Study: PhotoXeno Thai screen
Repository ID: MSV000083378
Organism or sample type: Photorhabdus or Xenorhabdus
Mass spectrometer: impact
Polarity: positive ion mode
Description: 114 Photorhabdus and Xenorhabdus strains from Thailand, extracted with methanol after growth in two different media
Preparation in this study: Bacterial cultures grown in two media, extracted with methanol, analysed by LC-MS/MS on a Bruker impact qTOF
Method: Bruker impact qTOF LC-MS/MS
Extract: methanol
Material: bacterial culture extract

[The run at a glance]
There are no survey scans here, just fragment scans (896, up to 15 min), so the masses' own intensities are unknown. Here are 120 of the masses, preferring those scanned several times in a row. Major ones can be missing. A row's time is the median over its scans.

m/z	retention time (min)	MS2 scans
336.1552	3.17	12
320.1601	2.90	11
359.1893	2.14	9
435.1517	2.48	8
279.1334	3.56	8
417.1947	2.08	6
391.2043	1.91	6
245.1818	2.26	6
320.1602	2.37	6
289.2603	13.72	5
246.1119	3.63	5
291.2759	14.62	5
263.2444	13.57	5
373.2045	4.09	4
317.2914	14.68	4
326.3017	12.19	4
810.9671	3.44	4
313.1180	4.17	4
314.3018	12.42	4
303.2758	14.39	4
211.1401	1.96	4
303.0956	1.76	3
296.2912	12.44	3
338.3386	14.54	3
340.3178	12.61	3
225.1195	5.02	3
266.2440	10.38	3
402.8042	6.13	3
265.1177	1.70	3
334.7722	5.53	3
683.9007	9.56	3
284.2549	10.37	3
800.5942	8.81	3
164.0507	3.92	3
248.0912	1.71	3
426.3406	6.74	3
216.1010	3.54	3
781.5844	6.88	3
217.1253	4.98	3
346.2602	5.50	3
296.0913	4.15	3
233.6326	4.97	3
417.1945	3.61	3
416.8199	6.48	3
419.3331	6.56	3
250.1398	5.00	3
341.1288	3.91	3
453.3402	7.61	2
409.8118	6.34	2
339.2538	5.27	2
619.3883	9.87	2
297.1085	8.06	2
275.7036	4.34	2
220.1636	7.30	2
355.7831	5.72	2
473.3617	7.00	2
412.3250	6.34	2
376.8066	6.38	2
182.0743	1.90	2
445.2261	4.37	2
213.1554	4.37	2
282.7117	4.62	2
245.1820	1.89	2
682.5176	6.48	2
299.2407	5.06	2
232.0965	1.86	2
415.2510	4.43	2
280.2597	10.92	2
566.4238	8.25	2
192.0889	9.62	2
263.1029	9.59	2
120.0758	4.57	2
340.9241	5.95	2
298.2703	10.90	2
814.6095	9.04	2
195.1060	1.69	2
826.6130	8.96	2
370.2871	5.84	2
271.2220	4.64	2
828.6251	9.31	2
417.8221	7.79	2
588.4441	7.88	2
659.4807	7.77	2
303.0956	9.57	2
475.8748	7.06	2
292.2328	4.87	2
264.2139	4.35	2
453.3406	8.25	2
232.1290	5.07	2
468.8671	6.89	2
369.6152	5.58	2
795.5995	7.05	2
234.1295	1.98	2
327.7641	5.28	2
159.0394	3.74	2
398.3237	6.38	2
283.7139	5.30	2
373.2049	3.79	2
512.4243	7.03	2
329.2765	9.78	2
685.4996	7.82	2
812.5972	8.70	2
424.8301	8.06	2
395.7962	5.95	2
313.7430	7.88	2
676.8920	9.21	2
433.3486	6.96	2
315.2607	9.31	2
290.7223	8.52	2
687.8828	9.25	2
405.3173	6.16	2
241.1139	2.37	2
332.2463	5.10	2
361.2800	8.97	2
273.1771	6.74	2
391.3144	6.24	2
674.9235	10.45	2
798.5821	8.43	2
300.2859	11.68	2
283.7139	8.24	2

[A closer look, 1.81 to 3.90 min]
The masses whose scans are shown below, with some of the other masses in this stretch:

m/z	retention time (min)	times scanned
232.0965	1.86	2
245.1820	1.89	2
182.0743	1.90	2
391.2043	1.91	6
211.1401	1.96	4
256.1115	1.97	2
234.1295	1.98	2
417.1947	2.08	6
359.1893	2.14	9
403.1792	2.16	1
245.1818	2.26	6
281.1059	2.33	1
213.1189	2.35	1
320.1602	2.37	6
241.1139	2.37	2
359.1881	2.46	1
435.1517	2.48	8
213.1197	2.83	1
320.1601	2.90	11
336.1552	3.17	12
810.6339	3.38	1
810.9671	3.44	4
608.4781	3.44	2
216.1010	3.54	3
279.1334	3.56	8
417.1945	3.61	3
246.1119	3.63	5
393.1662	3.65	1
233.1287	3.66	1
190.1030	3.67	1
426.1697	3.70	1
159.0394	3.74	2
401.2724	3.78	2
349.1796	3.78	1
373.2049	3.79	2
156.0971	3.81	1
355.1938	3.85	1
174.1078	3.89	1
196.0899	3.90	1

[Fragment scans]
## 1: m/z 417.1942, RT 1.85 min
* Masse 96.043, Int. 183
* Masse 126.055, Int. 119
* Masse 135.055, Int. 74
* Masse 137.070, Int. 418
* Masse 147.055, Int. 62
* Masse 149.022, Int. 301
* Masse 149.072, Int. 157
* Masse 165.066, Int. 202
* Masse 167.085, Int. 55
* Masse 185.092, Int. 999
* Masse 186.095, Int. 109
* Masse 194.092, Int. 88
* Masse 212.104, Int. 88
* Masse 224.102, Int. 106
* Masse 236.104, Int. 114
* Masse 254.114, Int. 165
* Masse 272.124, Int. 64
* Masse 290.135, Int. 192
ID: Ion formula probably C17H29N4O8+. This ion alone may not settle the call. Estimated probability 0.59.
Peak assignments:
  96.043 C5H6NO+
  126.055 C6H8NO2+
  135.055 C7H7N2O+
  137.070 C7H9N2O+
  147.055 C8H7N2O+
  149.022 C8H5O3+
  149.072 C8H9N2O+
  165.066 C8H9N2O2+
  167.085 C13H11+
  185.092 C8H13N2O3+
  194.092 C9H12N3O2+
  224.102 C10H14N3O3+ (loss of C7H15NO5)

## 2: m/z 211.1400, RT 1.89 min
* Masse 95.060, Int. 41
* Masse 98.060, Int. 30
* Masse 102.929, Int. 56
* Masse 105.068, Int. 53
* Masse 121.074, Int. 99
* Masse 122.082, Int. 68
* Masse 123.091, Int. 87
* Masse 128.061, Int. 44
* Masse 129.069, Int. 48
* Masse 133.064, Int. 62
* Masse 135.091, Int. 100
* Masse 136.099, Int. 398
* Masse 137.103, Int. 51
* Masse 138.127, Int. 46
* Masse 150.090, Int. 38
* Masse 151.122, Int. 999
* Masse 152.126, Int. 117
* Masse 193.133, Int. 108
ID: C11H19N2O2+; most likely C11H18N2O2 as [M+H]+. No structure assigned. Estimated probability 0.72.
Peak assignments:
  95.060 C5H7N2+ (loss of C6H12O2)
  105.068 C8H9+ (loss of C3H10N2O2)
  121.074 C7H9N2+ (loss of C4H10O2)
  123.091 C7H11N2+ (loss of C4H8O2)
  129.069 C10H9+
  133.064 C9H9O+
  135.091 C8H11N2+ (loss of C3H8O2)
  138.127 C9H16N+ (loss of C2H3NO2)
  151.122 C9H15N2+ (loss of C2H4O2)
  193.133 C11H17N2O+ (loss of H2O)

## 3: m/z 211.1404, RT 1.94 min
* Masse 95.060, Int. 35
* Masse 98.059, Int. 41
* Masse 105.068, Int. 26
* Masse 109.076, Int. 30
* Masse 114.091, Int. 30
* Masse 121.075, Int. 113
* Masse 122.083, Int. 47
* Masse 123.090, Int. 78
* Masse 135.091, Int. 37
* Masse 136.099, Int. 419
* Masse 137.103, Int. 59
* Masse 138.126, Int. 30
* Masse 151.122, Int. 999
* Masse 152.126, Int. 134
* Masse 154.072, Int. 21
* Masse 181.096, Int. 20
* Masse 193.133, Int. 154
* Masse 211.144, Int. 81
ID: C11H19N2O2+; most likely C11H18N2O2 as [M+H]+. No structure assigned. Estimated probability 0.74.
Peak assignments:
  98.059 C5H8NO+ (loss of C6H11NO)
  121.075 C7H9N2+ (loss of C4H10O2)
  123.090 C7H11N2+ (loss of C4H8O2)
  151.122 C9H15N2+ (loss of C2H4O2)
  193.133 C11H17N2O+ (loss of H2O)
  211.144 precursor

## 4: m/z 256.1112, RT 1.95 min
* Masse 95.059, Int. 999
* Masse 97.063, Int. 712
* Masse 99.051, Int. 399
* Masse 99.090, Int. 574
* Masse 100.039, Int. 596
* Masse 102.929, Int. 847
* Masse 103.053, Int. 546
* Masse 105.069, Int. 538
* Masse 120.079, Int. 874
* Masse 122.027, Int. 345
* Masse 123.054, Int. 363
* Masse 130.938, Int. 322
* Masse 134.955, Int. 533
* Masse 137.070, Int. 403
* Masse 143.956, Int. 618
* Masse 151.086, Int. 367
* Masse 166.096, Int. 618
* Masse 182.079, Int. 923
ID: By mass alone: 99.090 C5H11N2+.

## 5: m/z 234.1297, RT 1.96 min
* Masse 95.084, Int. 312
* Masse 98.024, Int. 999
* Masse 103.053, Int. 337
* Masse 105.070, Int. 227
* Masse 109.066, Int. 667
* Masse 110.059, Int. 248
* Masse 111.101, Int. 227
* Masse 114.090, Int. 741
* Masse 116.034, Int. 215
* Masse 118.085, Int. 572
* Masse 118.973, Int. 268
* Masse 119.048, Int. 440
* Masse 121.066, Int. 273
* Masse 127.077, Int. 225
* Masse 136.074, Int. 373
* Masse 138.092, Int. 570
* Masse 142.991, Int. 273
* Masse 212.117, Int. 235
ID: Tentative formulas, best first: C10H20NO5+ 0.23. By mass alone: 118.085 C5H12NO2+.

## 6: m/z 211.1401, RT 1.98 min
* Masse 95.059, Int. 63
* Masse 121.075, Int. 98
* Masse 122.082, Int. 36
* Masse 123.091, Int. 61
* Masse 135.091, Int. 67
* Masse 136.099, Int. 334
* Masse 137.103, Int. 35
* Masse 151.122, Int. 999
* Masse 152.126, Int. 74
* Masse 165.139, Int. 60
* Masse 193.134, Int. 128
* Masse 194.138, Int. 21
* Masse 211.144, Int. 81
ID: C11H19N2O2+; most likely C11H18N2O2 as [M+H]+. No structure assigned. Estimated probability 0.75.
Peak assignments:
  95.059 C5H7N2+ (loss of C6H12O2)
  121.075 C7H9N2+ (loss of C4H10O2)
  123.091 C7H11N2+ (loss of C4H8O2)
  135.091 C8H11N2+ (loss of C3H8O2)
  151.122 C9H15N2+ (loss of C2H4O2)
  165.139 C10H17N2+ (loss of CH2O2)
  193.134 C11H17N2O+ (loss of H2O)
  211.144 precursor

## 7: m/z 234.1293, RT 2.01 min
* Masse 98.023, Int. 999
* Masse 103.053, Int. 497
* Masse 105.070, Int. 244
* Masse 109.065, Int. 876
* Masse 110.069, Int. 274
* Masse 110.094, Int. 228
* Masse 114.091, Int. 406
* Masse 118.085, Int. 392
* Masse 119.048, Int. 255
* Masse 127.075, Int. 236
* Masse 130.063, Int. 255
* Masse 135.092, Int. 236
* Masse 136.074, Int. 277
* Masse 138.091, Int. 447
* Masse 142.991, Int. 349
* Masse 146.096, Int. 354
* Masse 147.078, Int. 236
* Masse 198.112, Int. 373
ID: Tentative formulas, best first: C10H20NO5+ 0.26. By mass alone: 118.085 C5H12NO2+.

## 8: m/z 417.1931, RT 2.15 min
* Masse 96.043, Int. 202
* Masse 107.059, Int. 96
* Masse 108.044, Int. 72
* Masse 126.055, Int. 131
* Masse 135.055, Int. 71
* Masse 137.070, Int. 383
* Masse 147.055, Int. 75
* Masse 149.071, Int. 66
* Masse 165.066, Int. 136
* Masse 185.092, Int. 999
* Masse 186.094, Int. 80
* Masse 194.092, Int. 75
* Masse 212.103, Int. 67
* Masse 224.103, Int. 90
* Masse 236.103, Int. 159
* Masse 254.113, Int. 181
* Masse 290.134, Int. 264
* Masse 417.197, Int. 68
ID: Tentative formulas, best first: C21H29N4O3S+ 0.13.

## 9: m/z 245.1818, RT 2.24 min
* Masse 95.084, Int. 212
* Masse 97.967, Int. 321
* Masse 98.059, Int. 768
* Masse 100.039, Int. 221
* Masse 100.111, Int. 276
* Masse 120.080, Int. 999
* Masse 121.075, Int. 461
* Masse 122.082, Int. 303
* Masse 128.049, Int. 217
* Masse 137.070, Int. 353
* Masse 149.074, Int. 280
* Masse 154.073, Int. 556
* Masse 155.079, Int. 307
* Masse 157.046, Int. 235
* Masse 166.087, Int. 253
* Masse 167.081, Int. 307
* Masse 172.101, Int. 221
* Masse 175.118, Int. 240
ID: No confident match or formula.

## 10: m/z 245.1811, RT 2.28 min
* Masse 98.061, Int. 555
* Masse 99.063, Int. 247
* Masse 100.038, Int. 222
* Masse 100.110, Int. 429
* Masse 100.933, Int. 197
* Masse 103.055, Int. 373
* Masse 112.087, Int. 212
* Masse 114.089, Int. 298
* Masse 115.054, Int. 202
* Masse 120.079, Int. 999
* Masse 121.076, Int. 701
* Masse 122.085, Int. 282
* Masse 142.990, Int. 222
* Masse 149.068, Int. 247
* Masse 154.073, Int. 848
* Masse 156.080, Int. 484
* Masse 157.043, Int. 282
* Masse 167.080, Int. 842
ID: By mass alone: 100.110 C6H14N+.

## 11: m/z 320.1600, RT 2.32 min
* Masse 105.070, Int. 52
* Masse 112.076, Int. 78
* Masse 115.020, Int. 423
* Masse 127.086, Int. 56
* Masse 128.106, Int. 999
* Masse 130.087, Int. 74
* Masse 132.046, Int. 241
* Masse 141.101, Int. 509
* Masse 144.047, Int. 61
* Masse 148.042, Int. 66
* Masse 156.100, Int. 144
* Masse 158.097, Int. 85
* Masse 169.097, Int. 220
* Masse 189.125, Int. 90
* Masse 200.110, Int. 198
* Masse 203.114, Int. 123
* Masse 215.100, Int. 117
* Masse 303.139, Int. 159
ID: Ion formula probably C13H26N3O4S+. Estimated probability 0.59.
Peak assignments:
  105.070 C8H9+
  112.076 C6H10NO+
  115.020 C5H7OS+
  127.086 C6H11N2O+ (loss of C7H15NO3S)
  128.106 C7H14NO+ (loss of C6H12N2O3S)
  130.087 C6H12NO2+ (loss of C7H14N2O2S)
  132.046 C5H10NOS+ (loss of C8H16N2O3)
  141.101 C7H13N2O+ (loss of C6H13NO3S)
  144.047 C6H10NOS+ (loss of C7H16N2O3)
  148.042 C5H10NO2S+ (loss of C8H16N2O2)
  156.100 C8H14NO2+ (loss of C5H12N2O2S)
  169.097 C8H13N2O2+ (loss of C5H13NO2S)
  200.110 C10H18NOS+ (loss of C3H8N2O3)
  215.100 C9H15N2O4+ (loss of C4H11NS)
  303.139 C13H23N2O4S+ (loss of NH3)

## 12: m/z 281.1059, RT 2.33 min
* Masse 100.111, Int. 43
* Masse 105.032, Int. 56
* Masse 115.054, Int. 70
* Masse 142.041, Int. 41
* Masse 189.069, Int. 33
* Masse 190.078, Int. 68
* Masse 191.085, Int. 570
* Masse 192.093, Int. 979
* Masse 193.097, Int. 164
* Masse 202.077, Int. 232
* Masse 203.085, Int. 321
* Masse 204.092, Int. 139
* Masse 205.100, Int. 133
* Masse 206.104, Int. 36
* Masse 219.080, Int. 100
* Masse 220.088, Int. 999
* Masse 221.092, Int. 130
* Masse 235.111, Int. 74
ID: Tentative formulas, best first: C12H17N4O2S+ 0.10.

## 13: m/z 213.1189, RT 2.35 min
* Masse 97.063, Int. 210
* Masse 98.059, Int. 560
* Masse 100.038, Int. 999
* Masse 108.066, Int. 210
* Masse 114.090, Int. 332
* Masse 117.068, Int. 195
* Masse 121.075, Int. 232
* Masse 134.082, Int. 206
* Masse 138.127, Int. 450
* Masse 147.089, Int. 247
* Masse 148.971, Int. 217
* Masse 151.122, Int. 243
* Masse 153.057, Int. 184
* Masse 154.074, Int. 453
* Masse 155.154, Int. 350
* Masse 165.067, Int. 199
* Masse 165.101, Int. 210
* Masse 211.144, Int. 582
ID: Unknown.

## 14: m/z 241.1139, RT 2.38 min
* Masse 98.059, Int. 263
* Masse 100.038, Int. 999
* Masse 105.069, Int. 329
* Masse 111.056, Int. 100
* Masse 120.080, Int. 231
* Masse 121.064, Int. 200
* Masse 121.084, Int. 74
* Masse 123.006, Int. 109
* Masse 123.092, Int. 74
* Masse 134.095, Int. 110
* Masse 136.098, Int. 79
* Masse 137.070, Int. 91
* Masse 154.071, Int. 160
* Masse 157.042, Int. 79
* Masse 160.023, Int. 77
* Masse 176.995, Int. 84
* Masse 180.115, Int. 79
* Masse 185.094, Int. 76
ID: By mass alone: 123.092 C7H11N2+, 111.056 C5H7N2O+.

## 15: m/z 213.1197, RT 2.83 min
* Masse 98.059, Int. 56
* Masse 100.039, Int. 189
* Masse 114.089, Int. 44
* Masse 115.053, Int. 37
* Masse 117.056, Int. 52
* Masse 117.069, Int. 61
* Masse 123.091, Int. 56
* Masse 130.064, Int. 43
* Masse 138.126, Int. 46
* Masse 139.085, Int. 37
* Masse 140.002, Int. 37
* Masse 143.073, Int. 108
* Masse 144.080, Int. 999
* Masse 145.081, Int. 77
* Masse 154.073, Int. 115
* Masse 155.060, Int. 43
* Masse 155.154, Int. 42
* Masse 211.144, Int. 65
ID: Tentative formulas, best first: C10H17N2O3+ 0.08.

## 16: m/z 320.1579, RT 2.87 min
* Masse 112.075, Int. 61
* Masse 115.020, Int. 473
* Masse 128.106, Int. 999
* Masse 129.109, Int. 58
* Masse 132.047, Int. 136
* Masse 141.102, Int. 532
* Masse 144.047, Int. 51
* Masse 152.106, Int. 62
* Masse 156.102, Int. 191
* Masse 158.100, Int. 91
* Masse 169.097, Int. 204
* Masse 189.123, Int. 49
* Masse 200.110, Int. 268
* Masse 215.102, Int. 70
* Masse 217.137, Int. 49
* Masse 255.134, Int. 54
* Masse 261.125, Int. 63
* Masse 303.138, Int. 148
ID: Ion formula probably C13H26N3O4S+. Estimated probability 0.59.
Peak assignments:
  112.075 C6H10NO+
  115.020 C5H7OS+
  128.106 C7H14NO+ (loss of C6H12N2O3S)
  132.047 C5H10NOS+ (loss of C8H16N2O3)
  141.102 C7H13N2O+ (loss of C6H13NO3S)
  144.047 C6H10NOS+ (loss of C7H16N2O3)
  152.106 C9H14NO+ (loss of C4H12N2O3S)
  156.102 C8H14NO2+ (loss of C5H12N2O2S)
  158.100 C8H16NS+ (loss of C5H10N2O4)
  169.097 C8H13N2O2+ (loss of C5H13NO2S)
  189.123 C8H17N2O3+ (loss of C5H9NOS)
  200.110 C10H18NOS+ (loss of C3H8N2O3)
  215.102 C9H15N2O4+ (loss of C4H11NS)
  217.137 C10H21N2OS+ (loss of C3H5NO3)
  261.125 C11H21N2O3S+ (loss of C2H5NO)
  303.138 C13H23N2O4S+ (loss of NH3)

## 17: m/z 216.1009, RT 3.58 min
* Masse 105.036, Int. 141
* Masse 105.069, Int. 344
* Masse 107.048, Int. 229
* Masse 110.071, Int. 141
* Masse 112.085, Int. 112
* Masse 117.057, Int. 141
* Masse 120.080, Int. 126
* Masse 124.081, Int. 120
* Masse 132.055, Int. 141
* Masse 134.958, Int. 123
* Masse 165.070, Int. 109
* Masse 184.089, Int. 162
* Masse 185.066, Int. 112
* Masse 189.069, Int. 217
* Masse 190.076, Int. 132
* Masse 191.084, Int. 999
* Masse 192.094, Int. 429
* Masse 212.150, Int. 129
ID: Ion formula probably C13H14NO2+. A better scan would help confirm this. Some main peaks are unassigned, so the spectrum may be mixed.

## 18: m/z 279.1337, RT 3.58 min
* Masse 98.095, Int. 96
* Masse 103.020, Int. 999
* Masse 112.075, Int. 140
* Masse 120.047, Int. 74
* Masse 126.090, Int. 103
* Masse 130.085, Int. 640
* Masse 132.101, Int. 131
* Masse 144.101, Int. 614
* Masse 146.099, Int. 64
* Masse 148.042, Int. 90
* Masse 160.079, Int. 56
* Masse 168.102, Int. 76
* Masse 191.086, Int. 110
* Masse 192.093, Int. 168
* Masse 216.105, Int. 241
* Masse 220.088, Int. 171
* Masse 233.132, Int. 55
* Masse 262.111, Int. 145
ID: Tentative formulas, best first: C11H23N2O4S+ 0.63. If right, neutral C11H22N2O4S, [M+H]+. Assuming C11H23N2O4S+: fragment formulas: 262.111 C11H20NO4S+, 233.132 C10H21N2O2S+, 216.105 C10H18NO2S+, 191.086 C7H15N2O2S+, 168.102 C9H14NO2+, 160.079 C7H14NOS+, 148.042 C5H10NO2S+, 146.099 C7H16NS+, 144.101 C7H14NO2+, 132.101 C6H14NO2+, 130.085 C6H12NO2+, 126.090 C7H12NO+, 120.047 C4H10NOS+, 112.075 C6H10NO+, 103.020 C4H7OS+, 98.095 C6H12N+.

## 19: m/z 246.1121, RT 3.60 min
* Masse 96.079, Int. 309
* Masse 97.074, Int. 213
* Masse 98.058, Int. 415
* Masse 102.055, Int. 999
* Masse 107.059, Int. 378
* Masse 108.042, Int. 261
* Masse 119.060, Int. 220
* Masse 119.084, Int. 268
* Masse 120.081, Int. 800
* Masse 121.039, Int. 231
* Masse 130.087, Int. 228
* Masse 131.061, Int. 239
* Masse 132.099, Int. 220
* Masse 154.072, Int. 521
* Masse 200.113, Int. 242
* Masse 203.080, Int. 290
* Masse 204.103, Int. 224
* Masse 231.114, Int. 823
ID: Ion formula probably C14H16NO3+. A better scan would help confirm this.

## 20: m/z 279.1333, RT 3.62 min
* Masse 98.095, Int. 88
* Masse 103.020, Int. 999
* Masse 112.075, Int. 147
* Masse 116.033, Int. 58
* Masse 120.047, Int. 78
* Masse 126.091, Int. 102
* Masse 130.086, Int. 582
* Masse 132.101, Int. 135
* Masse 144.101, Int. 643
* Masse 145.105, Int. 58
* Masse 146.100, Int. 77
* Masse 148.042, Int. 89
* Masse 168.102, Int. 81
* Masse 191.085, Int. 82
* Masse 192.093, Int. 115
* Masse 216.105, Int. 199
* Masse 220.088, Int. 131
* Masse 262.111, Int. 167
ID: Tentative formulas, best first: C11H23N2O4S+ 0.09. By mass alone: 116.033 C4H6NO3+, 98.095 C6H12N+.

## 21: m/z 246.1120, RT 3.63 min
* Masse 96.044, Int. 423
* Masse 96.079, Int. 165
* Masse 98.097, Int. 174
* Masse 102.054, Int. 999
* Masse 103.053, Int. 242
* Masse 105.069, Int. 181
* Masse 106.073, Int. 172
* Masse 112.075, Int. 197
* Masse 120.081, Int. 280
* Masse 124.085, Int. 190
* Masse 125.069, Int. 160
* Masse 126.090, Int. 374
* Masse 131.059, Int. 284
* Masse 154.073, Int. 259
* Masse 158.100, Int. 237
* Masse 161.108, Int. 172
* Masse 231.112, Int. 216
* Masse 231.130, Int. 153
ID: Ion formula probably C14H16NO3+. A better scan would help confirm this. Estimated probability 0.73.
Peak assignments:
  96.044 C5H6NO+ (loss of C9H10O2)
  96.079 C6H10N+ (loss of C8H6O3)
  98.097 C6H12N+ (loss of C8H4O3)
  102.054 C4H8NO2+ (loss of C10H8O)
  103.053 C8H7+ (loss of C6H9NO3)
  105.069 C8H9+ (loss of C6H7NO3)
  112.075 C6H10NO+ (loss of C8H6O2)
  120.081 C8H10N+ (loss of C6H6O3)
  126.090 C7H12NO+ (loss of C7H4O2)

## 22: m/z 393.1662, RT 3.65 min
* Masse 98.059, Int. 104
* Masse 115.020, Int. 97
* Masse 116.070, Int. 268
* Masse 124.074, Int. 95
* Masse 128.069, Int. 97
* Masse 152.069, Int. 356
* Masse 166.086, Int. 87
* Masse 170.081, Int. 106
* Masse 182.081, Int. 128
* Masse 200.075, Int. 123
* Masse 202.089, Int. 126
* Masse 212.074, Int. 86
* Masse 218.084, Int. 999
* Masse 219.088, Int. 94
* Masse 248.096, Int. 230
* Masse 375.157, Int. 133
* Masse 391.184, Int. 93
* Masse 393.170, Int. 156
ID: Tentative formulas, best first: C16H29N2O7S+ 0.16. Neutral losses: H2O to 375.157. By mass alone: 116.070 C5H10NO2+.

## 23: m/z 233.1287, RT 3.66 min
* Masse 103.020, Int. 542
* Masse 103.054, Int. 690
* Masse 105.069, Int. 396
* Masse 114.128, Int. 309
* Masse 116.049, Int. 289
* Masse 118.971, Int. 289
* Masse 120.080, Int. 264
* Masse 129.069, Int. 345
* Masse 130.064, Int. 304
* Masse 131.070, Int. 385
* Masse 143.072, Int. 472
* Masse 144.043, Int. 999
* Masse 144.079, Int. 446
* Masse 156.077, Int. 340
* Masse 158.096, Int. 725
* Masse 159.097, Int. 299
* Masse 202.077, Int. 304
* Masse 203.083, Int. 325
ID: Tentative formulas, best first: C13H17N2O2+ 0.09. Neutral losses: C2H5NO2 to 158.096. By mass alone: 114.128 C7H16N+.

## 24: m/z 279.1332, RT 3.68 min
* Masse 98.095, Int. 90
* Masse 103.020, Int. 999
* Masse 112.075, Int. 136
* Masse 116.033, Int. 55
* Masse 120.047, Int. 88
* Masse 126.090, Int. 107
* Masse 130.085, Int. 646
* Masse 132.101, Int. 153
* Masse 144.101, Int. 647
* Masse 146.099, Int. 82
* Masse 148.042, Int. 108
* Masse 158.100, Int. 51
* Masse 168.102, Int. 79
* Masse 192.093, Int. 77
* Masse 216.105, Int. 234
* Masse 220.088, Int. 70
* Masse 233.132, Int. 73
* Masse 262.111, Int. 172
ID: Tentative formulas, best first: C11H23N2O4S+ 0.25. By mass alone: 116.033 C4H6NO3+, 98.095 C6H12N+.

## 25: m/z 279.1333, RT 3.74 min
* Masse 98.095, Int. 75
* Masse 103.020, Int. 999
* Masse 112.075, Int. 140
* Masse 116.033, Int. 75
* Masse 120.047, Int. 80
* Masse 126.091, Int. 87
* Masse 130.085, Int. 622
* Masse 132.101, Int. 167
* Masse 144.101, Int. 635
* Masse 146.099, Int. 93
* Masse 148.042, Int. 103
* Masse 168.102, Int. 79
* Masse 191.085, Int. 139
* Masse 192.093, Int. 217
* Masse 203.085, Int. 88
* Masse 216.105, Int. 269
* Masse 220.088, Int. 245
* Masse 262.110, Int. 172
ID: Tentative formulas, best first: C11H23N2O4S+ 0.44. By mass alone: 116.033 C4H6NO3+, 98.095 C6H12N+.

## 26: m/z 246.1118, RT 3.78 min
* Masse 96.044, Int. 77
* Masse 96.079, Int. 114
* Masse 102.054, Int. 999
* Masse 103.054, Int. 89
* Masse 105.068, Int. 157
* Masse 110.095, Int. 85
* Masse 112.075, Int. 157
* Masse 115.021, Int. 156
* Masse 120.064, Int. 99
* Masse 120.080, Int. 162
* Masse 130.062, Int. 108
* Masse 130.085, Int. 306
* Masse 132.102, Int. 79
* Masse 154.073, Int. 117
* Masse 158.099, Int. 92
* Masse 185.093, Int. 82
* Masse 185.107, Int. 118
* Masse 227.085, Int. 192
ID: Ion formula probably C14H16NO3+. A better scan would help confirm this. Estimated probability 0.65.
Peak assignments:
  96.044 C5H6NO+ (loss of C9H10O2)
  96.079 C6H10N+ (loss of C8H6O3)
  102.054 C4H8NO2+ (loss of C10H8O)
  103.054 C8H7+ (loss of C6H9NO3)
  105.068 C8H9+ (loss of C6H7NO3)
  110.095 C7H12N+ (loss of C7H4O3)
  112.075 C6H10NO+ (loss of C8H6O2)
  120.064 C4H10NO3+ (loss of C10H6)
  120.080 C8H10N+ (loss of C6H6O3)
  130.085 C6H12NO2+ (loss of C8H4O)
  185.093 C13H13O+ (loss of CH3NO2)

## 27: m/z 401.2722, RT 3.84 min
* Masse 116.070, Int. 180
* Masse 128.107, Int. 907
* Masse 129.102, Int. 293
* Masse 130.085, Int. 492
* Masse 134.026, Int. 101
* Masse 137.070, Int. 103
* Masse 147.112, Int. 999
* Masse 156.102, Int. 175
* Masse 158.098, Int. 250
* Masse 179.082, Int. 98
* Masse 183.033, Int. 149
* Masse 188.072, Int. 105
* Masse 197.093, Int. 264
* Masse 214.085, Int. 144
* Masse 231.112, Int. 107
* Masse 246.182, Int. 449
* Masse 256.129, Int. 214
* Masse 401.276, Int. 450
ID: C19H37N4O5+; most likely C19H36N4O5 as [M+H]+. No structure assigned. Estimated probability 0.93. Class: Polypeptides. A better scan would help confirm this.
Peak assignments:
  116.070 C5H10NO2+
  128.107 C7H14NO+
  129.102 C6H13N2O+
  130.085 C6H12NO2+
  137.070 C7H9N2O+
  147.112 C6H15N2O2+
  156.102 C8H14NO2+
  179.082 C9H11N2O2+
  188.072 C11H10NO2+
  214.085 C13H12NO2+
  256.129 C11H18N3O4+ (loss of C8H19NO)
  401.276 precursor

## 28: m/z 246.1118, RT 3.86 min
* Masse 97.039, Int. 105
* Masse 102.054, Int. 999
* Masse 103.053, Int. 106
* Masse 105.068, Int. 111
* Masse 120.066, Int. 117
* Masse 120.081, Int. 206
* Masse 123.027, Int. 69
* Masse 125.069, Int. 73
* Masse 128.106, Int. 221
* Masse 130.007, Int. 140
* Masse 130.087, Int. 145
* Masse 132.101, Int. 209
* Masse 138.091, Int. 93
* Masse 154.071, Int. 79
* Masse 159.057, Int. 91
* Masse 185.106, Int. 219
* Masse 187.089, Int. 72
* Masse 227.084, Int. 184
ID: Ion formula probably C14H16NO3+. A better scan would help confirm this. Estimated probability 0.64.
Peak assignments:
  102.054 C4H8NO2+ (loss of C10H8O)
  103.053 C8H7+ (loss of C6H9NO3)
  105.068 C8H9+ (loss of C6H7NO3)
  120.066 C4H10NO3+ (loss of C10H6)
  120.081 C8H10N+ (loss of C6H6O3)
  138.091 C8H12NO+ (loss of C6H4O2)

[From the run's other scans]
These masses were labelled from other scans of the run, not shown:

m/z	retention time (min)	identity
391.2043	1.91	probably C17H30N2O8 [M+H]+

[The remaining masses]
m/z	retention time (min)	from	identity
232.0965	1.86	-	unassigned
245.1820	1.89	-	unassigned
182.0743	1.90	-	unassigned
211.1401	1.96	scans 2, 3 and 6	probably C11H18N2O2 [M+H]+
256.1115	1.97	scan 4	unassigned
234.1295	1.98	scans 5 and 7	unassigned
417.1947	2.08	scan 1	tentatively C17H29N4O8+
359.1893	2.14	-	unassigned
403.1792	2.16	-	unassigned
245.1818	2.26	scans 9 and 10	unassigned
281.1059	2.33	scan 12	unassigned
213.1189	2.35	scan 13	unassigned
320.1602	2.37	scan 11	tentatively C13H26N3O4S+
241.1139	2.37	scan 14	unassigned
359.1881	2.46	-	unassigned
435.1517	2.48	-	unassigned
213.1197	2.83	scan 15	unassigned
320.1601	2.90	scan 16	tentatively C13H26N3O4S+
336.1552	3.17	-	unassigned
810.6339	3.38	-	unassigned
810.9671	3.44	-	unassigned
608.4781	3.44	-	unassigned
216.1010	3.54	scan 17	tentatively C13H14NO2+ (the spectrum may be mixed)
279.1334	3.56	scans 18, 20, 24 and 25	unassigned
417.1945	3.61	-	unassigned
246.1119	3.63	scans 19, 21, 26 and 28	tentatively C14H16NO3+
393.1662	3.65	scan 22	unassigned
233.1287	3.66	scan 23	unassigned
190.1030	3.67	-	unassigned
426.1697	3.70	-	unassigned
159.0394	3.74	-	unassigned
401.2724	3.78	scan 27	probably C19H36N4O5 [M+H]+
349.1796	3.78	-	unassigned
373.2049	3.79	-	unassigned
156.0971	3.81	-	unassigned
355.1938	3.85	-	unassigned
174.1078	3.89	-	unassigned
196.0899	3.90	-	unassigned